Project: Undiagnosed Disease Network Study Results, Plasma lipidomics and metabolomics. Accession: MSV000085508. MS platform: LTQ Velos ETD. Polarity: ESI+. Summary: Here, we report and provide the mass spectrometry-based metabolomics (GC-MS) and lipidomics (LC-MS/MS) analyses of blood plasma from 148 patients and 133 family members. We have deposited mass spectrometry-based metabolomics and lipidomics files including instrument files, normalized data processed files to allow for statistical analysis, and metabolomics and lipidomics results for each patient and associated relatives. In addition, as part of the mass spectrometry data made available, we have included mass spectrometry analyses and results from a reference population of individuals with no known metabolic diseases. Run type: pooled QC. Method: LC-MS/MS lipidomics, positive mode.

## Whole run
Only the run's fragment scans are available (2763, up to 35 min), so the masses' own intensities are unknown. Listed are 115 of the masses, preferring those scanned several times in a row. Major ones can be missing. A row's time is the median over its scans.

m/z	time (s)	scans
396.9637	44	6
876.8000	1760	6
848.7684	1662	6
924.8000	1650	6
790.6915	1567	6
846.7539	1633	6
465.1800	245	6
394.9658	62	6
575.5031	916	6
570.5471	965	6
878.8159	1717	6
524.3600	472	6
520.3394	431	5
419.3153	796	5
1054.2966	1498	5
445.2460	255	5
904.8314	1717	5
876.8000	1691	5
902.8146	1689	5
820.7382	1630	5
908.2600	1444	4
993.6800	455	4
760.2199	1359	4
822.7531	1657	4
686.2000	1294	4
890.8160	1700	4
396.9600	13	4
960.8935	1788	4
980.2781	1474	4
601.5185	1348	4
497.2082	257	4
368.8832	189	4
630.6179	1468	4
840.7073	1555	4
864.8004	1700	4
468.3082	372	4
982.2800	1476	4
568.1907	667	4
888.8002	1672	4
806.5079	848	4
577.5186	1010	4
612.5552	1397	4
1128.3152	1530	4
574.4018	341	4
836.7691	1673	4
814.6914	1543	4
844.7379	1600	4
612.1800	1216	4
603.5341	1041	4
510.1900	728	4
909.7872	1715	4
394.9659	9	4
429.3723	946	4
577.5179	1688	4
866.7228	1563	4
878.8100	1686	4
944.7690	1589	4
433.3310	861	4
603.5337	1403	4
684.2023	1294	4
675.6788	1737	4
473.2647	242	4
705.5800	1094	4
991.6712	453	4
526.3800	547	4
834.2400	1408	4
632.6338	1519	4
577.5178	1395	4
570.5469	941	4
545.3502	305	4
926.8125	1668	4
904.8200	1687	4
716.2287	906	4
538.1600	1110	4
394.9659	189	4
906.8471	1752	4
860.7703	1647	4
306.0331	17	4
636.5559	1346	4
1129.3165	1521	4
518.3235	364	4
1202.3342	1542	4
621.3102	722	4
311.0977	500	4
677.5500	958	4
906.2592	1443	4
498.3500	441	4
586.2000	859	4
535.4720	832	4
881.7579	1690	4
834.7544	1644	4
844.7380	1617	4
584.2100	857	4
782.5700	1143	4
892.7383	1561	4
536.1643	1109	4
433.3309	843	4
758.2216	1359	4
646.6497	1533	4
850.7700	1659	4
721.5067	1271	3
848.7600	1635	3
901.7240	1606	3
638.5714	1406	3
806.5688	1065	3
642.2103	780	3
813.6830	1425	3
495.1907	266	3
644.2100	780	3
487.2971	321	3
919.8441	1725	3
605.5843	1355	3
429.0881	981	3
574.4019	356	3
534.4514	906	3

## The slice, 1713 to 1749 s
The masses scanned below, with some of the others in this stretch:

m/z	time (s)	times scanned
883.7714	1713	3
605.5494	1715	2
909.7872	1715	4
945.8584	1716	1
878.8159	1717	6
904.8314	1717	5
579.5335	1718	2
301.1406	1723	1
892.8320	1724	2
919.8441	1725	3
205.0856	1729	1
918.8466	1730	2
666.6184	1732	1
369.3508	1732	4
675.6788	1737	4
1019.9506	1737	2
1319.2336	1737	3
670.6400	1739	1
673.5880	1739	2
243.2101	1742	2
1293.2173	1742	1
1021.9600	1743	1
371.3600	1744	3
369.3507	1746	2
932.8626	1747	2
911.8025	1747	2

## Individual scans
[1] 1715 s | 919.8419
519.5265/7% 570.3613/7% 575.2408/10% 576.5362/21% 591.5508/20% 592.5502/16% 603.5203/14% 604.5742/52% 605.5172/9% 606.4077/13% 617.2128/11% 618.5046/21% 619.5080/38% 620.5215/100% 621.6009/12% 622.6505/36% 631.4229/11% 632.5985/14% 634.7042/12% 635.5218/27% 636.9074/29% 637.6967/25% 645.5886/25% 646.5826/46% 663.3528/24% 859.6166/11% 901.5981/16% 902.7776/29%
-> Ion formula probably C57H111N2O6+. This ion alone may not settle the call.

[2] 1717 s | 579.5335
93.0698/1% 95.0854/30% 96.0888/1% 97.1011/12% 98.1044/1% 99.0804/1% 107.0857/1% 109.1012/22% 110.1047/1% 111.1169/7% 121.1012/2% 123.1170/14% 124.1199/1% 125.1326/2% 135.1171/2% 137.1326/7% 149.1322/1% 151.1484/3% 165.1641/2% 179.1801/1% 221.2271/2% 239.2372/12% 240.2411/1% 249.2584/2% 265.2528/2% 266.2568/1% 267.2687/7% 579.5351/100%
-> Ion formula probably C37H71O4+.
Peak assignments: 95.0854 C7H11+; 97.1011 C7H13+; 109.1012 C8H13+; 111.1169 C8H15+; 121.1012 C9H13+; 123.1170 C9H15+; 125.1326 C9H17+; 135.1171 C10H15+; 137.1326 C10H17+; 151.1484 C11H19+; 165.1641 C12H21+; 221.2271 C16H29+; 239.2372 C16H31O+; 249.2584 C18H33+; 265.2528 C18H33O+; 267.2687 C18H35O+; 579.5351 C37H71O4+ (precursor)

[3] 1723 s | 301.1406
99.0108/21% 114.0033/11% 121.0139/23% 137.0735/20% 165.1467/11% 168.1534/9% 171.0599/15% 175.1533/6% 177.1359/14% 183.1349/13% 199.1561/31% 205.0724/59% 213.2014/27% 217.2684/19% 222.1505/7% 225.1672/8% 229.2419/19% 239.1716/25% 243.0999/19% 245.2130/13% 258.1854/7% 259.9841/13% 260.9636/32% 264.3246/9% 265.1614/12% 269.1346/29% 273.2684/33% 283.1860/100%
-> The ion is C16H22NaO4+. This scan alone may not settle the call. Some main peaks are unassigned, so the spectrum may be mixed.

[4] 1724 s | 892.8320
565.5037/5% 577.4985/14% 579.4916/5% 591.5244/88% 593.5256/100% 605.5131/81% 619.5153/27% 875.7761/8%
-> The ion is C56H110NO6+. Some main peaks are unassigned, so the spectrum may be mixed.

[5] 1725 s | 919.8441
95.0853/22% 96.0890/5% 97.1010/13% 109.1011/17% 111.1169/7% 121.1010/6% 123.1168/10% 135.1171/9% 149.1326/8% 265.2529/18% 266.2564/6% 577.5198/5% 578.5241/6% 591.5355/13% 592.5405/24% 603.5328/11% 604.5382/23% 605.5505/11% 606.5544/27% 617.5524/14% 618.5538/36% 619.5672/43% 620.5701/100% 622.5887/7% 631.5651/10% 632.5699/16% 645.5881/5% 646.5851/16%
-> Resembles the [M+NH4]+ spectrum of TG 53:2 (m/z 890.8171); the precursor differs by +CH3N. (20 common, 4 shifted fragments) So [M+NH4]+ of C57H107NO6. The link is tentative.
Peak assignments: 95.0853 C7H11+; 97.1010 C7H13+; 109.1011 C8H13+; 111.1169 C8H15+; 121.1010 C9H13+; 123.1168 C9H15+; 135.1171 C10H15+; 149.1326 C11H17+; 265.2529 C18H33O+; 577.5198 C37H69O4+; 591.5355 C38H71O4+; 605.5505 C39H73O4+; 617.5524 C40H73O4+; 619.5672 C40H75O4+

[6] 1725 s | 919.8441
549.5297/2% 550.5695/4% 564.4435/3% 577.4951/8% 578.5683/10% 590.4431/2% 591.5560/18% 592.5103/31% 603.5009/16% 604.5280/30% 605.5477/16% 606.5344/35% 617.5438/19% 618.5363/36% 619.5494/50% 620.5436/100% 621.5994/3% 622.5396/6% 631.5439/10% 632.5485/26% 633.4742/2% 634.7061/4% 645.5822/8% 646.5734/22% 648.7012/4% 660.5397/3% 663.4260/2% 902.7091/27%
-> Ion formula probably C57H111N2O6+. This ion alone may not settle the call.

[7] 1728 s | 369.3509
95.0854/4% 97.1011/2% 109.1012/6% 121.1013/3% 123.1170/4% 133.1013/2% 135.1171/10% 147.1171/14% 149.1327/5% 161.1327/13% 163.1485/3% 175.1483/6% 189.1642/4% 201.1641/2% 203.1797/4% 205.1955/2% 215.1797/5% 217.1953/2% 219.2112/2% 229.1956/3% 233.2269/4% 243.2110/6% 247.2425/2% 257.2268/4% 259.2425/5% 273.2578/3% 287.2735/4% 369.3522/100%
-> The ion is C27H45+. Confidence 1.00. Class: Steroids and steroid derivatives.
Peak assignments: 95.0854 C7H11+; 97.1011 C7H13+; 109.1012 C8H13+; 121.1013 C9H13+; 123.1170 C9H15+; 133.1013 C10H13+; 135.1171 C10H15+; 147.1171 C11H15+; 149.1327 C11H17+; 161.1327 C12H17+; 163.1485 C12H19+; 175.1483 C13H19+; 189.1642 C14H21+; 201.1641 C15H21+; 203.1797 C15H23+; 205.1955 C15H25+; 215.1797 C16H23+; 217.1953 C16H25+; 219.2112 C16H27+; 229.1956 C17H25+; 233.2269 C17H29+; 243.2110 C18H27+; 247.2425 C18H31+; 257.2268 C19H29+; 259.2425 C19H31+; 273.2578 C20H33+ loss of C7H12; 287.2735 C21H35+ loss of C6H10; 369.3522 C27H45+ (precursor)

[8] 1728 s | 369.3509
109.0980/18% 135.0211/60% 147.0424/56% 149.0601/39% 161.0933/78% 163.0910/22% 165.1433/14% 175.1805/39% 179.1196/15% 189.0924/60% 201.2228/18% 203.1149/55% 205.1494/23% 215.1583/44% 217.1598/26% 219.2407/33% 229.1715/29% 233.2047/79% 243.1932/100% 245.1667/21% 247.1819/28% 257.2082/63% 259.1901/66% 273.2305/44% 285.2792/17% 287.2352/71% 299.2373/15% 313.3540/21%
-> The ion is C27H45+. This scan alone may not settle the call. Some main peaks are unassigned, so the spectrum may be mixed.

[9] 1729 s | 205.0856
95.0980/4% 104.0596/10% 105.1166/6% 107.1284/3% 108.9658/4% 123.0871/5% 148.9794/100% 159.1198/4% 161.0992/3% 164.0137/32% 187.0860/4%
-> The ion is C12H13O3+. This scan alone may not settle the call. Some main peaks are unassigned, so the spectrum may be mixed.

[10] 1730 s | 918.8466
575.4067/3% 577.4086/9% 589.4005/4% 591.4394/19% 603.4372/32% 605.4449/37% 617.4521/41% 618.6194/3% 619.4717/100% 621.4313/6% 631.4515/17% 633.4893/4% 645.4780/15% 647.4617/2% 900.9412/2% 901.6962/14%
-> Ion formula probably C58H112NO6+. Some main peaks are unassigned, so the spectrum may be mixed.

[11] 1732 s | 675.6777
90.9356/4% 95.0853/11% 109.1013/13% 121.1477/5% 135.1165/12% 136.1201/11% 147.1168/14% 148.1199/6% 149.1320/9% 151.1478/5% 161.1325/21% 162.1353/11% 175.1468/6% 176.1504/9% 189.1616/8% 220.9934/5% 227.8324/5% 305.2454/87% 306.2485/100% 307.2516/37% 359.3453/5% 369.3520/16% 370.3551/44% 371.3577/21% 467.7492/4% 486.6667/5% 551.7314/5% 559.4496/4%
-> Small ions: 161.1325 C12H17+, 149.1320 C11H17+, 147.1168 C11H15+, 135.1165 C10H15+, 109.1013 C8H13+, 95.0853 C7H11+.

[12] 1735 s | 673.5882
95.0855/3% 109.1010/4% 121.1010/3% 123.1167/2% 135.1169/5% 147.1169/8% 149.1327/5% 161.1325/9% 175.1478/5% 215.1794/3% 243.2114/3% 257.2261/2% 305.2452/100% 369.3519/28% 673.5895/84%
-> Likely formula C45H78O2 ([M+Na]+, ion C45H78NaO2+). Confidence 0.97.
Peak assignments: 109.1010 C8H13+; 135.1169 C10H15+; 147.1169 C11H15+; 149.1327 C11H17+; 161.1325 C12H17+; 175.1478 C13H19+; 305.2452 C18H34NaO2+; 369.3519 C27H45+; 673.5895 C45H78NaO2+ (precursor)

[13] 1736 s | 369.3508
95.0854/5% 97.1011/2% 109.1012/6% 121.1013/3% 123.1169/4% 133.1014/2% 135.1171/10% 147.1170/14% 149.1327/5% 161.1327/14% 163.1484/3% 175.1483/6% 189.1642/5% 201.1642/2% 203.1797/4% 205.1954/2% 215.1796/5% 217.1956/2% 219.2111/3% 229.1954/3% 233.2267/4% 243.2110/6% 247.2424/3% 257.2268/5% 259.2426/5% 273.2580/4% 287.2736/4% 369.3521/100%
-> The ion is C27H45+. Confidence 1.00. Class: Steroids and steroid derivatives.
Peak assignments: 95.0854 C7H11+; 97.1011 C7H13+; 109.1012 C8H13+; 121.1013 C9H13+; 123.1169 C9H15+; 133.1014 C10H13+; 135.1171 C10H15+; 147.1170 C11H15+; 149.1327 C11H17+; 161.1327 C12H17+; 163.1484 C12H19+; 175.1483 C13H19+; 189.1642 C14H21+; 201.1642 C15H21+; 203.1797 C15H23+; 205.1954 C15H25+; 215.1796 C16H23+; 217.1956 C16H25+; 219.2111 C16H27+; 229.1954 C17H25+; 233.2267 C17H29+; 243.2110 C18H27+; 247.2424 C18H31+; 257.2268 C19H29+; 259.2426 C19H31+; 273.2580 C20H33+ loss of C7H12; 287.2736 C21H35+ loss of C6H10; 369.3521 C27H45+ (precursor)

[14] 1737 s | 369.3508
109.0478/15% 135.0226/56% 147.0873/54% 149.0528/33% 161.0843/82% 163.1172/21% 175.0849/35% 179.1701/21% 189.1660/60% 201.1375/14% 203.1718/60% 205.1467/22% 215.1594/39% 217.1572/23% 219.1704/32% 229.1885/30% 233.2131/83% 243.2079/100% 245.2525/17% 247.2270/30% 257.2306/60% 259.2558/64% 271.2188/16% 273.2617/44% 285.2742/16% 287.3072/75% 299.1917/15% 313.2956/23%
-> Ion formula probably C27H45+. This scan alone may not settle the call. Some main peaks are unassigned, so the spectrum may be mixed.

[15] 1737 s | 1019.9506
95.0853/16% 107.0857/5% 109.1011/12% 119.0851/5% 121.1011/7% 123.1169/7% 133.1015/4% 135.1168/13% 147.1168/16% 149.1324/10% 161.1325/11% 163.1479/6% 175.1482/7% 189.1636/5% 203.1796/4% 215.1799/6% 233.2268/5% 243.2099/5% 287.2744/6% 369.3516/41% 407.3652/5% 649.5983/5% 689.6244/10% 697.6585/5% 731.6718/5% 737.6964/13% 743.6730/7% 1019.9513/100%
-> Ion formula probably C72H123O2+. Confidence 0.56.
Peak assignments: 95.0853 C7H11+; 107.0857 C8H11+; 109.1011 C8H13+; 119.0851 C9H11+; 121.1011 C9H13+; 123.1169 C9H15+; 133.1015 C10H13+; 135.1168 C10H15+; 147.1168 C11H15+; 149.1324 C11H17+; 161.1325 C12H17+; 163.1479 C12H19+; 175.1482 C13H19+; 189.1636 C14H21+; 203.1796 C15H23+; 215.1799 C16H23+; 233.2268 C17H29+; 243.2099 C18H27+; 287.2744 C21H35+; 369.3516 C27H45+; 689.6244 C48H81O2+; 731.6718 C51H87O2+; 737.6964 C54H89+; 743.6730 C52H87O2+; 1019.9513 C72H123O2+ (precursor)
Candidates for C72H122O2 [M+H]+, with the chance of each: CC(C)CCCC(C)C1CCC2C3CC=C4CC(CCCCCCCCC=CCCCCCCCC(=O)OC5CCC6(C)C(=CCC7C6CCC6(C)C(C(C)CCCC(C)C)CCC76)C5)CCC4(C)C3CCC12C (40%); not listed (60%)

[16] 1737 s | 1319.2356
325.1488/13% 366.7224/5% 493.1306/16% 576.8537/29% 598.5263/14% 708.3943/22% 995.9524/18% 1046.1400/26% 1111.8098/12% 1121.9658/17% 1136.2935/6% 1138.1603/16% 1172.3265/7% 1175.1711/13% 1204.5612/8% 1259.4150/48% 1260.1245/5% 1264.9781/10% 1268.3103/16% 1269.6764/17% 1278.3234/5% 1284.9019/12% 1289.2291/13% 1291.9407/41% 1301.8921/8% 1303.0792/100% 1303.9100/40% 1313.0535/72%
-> The ion is C90H160NO4+. This ion alone may not settle the call. Some main peaks are unassigned, so the spectrum may be mixed.

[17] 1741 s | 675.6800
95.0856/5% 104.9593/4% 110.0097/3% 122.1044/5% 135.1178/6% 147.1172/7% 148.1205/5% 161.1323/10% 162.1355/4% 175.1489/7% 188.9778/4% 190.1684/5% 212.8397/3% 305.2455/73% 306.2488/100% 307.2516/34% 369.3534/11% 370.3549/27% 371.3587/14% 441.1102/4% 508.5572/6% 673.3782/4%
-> Small ions: 161.1323 C12H17+, 147.1172 C11H15+, 95.0856 C7H11+.

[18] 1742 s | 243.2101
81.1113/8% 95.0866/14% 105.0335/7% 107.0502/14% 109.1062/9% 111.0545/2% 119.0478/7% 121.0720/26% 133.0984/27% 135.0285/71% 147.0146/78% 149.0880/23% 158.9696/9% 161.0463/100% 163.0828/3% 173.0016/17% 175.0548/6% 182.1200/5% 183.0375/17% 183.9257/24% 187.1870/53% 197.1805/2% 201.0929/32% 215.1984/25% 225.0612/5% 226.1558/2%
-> The ion is C18H27+. This scan alone may not settle the call. Some main peaks are unassigned, so the spectrum may be mixed.

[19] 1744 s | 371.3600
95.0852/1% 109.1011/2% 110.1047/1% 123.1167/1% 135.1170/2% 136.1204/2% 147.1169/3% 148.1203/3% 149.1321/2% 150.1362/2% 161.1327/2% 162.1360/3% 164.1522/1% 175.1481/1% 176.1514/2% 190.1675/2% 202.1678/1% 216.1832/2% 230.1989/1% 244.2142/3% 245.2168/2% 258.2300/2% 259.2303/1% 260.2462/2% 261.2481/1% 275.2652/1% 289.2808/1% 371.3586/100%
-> Small ions: 161.1327 C12H17+, 149.1321 C11H17+, 147.1169 C11H15+, 135.1170 C10H15+, 123.1167 C9H15+, 109.1011 C8H13+, 95.0852 C7H11+.

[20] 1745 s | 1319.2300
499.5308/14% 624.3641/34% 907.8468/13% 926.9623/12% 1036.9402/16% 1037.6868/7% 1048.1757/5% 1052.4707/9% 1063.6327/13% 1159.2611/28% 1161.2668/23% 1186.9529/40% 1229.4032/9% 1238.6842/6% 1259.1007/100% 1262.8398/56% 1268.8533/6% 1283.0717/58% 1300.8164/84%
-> The ion is C90H160NO4+. This ion alone may not settle the call. Some main peaks are unassigned, so the spectrum may be mixed.

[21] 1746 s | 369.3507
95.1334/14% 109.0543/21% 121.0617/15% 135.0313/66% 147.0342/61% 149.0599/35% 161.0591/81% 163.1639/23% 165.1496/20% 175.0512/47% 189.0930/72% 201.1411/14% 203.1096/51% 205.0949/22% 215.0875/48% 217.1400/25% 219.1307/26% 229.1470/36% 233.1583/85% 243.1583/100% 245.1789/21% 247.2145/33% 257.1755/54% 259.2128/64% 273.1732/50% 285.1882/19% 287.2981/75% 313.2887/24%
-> The ion is C27H45+. This scan alone may not settle the call. Some main peaks are unassigned, so the spectrum may be mixed.

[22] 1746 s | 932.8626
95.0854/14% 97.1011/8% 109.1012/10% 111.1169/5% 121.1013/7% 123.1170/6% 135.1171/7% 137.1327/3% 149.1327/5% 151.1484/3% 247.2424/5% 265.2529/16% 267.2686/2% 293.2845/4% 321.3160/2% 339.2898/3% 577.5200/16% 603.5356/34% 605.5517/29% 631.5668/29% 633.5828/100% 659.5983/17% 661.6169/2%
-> Lipid: TG 56:2 (C59H110O6, [M+NH4]+).
Peak assignments: 95.0854 C7H11+; 97.1011 C7H13+; 109.1012 C8H13+; 111.1169 C8H15+; 121.1013 C9H13+; 123.1170 C9H15+; 135.1171 C10H15+; 149.1327 C11H17+; 247.2424 C18H31+; 265.2529 C18H33O+; 577.5200 C37H69O4+; 603.5356 C39H71O4+; 605.5517 C39H73O4+; 631.5668 C41H75O4+; 633.5828 C41H77O4+; 659.5983 C43H79O4+

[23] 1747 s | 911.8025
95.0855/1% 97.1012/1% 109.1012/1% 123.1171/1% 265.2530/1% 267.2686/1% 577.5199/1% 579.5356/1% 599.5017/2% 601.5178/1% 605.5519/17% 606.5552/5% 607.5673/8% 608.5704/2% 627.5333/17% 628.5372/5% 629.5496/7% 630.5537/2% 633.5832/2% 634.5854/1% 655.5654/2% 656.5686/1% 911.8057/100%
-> Likely formula C57H108O6 ([M+Na]+, ion C57H108NaO6+). Confidence 0.87. Class: Glycerolipids.
Peak assignments: 95.0855 C7H11+; 97.1012 C7H13+; 109.1012 C8H13+; 265.2530 C18H33O+; 267.2686 C18H35O+; 577.5199 C37H69O4+; 599.5017 C37H68NaO4+; 605.5519 C39H73O4+; 607.5673 C39H75O4+; 627.5333 C39H72NaO4+; 633.5832 C41H77O4+; 655.5654 C41H76NaO4+; 911.8057 C57H108NaO6+ (precursor)

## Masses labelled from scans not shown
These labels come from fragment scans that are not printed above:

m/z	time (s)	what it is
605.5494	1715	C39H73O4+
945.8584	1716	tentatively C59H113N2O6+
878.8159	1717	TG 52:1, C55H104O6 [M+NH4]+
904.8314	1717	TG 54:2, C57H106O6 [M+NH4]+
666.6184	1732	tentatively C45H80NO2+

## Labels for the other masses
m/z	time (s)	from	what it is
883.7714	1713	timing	probably [M+Na]+ of the molecule that gives 878.8159 (TG 52:1)
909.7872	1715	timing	probably [M+Na]+ of the molecule that gives 904.8314 (TG 54:2)
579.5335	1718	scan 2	tentatively C37H71O4+
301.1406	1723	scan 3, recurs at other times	probably C16H22NaO4+ (the spectrum may be mixed) (perhaps background, or a peak's tail)
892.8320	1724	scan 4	probably C56H110NO6+ (the spectrum may be mixed)
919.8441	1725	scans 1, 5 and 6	probably C57H107NO6 [M+NH4]+
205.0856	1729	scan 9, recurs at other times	probably C12H13O3+ (the spectrum may be mixed) (perhaps background, or a peak's tail)
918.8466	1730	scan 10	tentatively C58H112NO6+ (the spectrum may be mixed)
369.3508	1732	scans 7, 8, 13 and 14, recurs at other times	C27H45+ (perhaps background, or a peak's tail)
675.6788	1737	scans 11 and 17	no label
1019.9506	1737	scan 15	tentatively C72H123O2+
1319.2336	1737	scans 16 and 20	probably C90H160NO4+ (the spectrum may be mixed)
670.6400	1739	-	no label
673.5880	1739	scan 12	probably C45H78O2 [M+Na]+
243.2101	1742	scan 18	probably C18H27+ (the spectrum may be mixed)
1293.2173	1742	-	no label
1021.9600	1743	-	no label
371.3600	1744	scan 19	no label
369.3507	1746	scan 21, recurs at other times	probably C27H45+ (the spectrum may be mixed) (perhaps background, or a peak's tail)
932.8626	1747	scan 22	TG 56:2, C59H110O6 [M+NH4]+
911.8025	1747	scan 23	probably C57H108O6 [M+Na]+

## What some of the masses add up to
- At 1717 s, 2 masses probably come from one molecule, TG 52:1 (C55H104O6): 878.8159 [M+NH4]+ and 883.7714 [M+Na]+.
- At 1717 s, 2 masses probably come from one molecule, TG 54:2 (C57H106O6): 904.8314 [M+NH4]+ and 909.7872 [M+Na]+.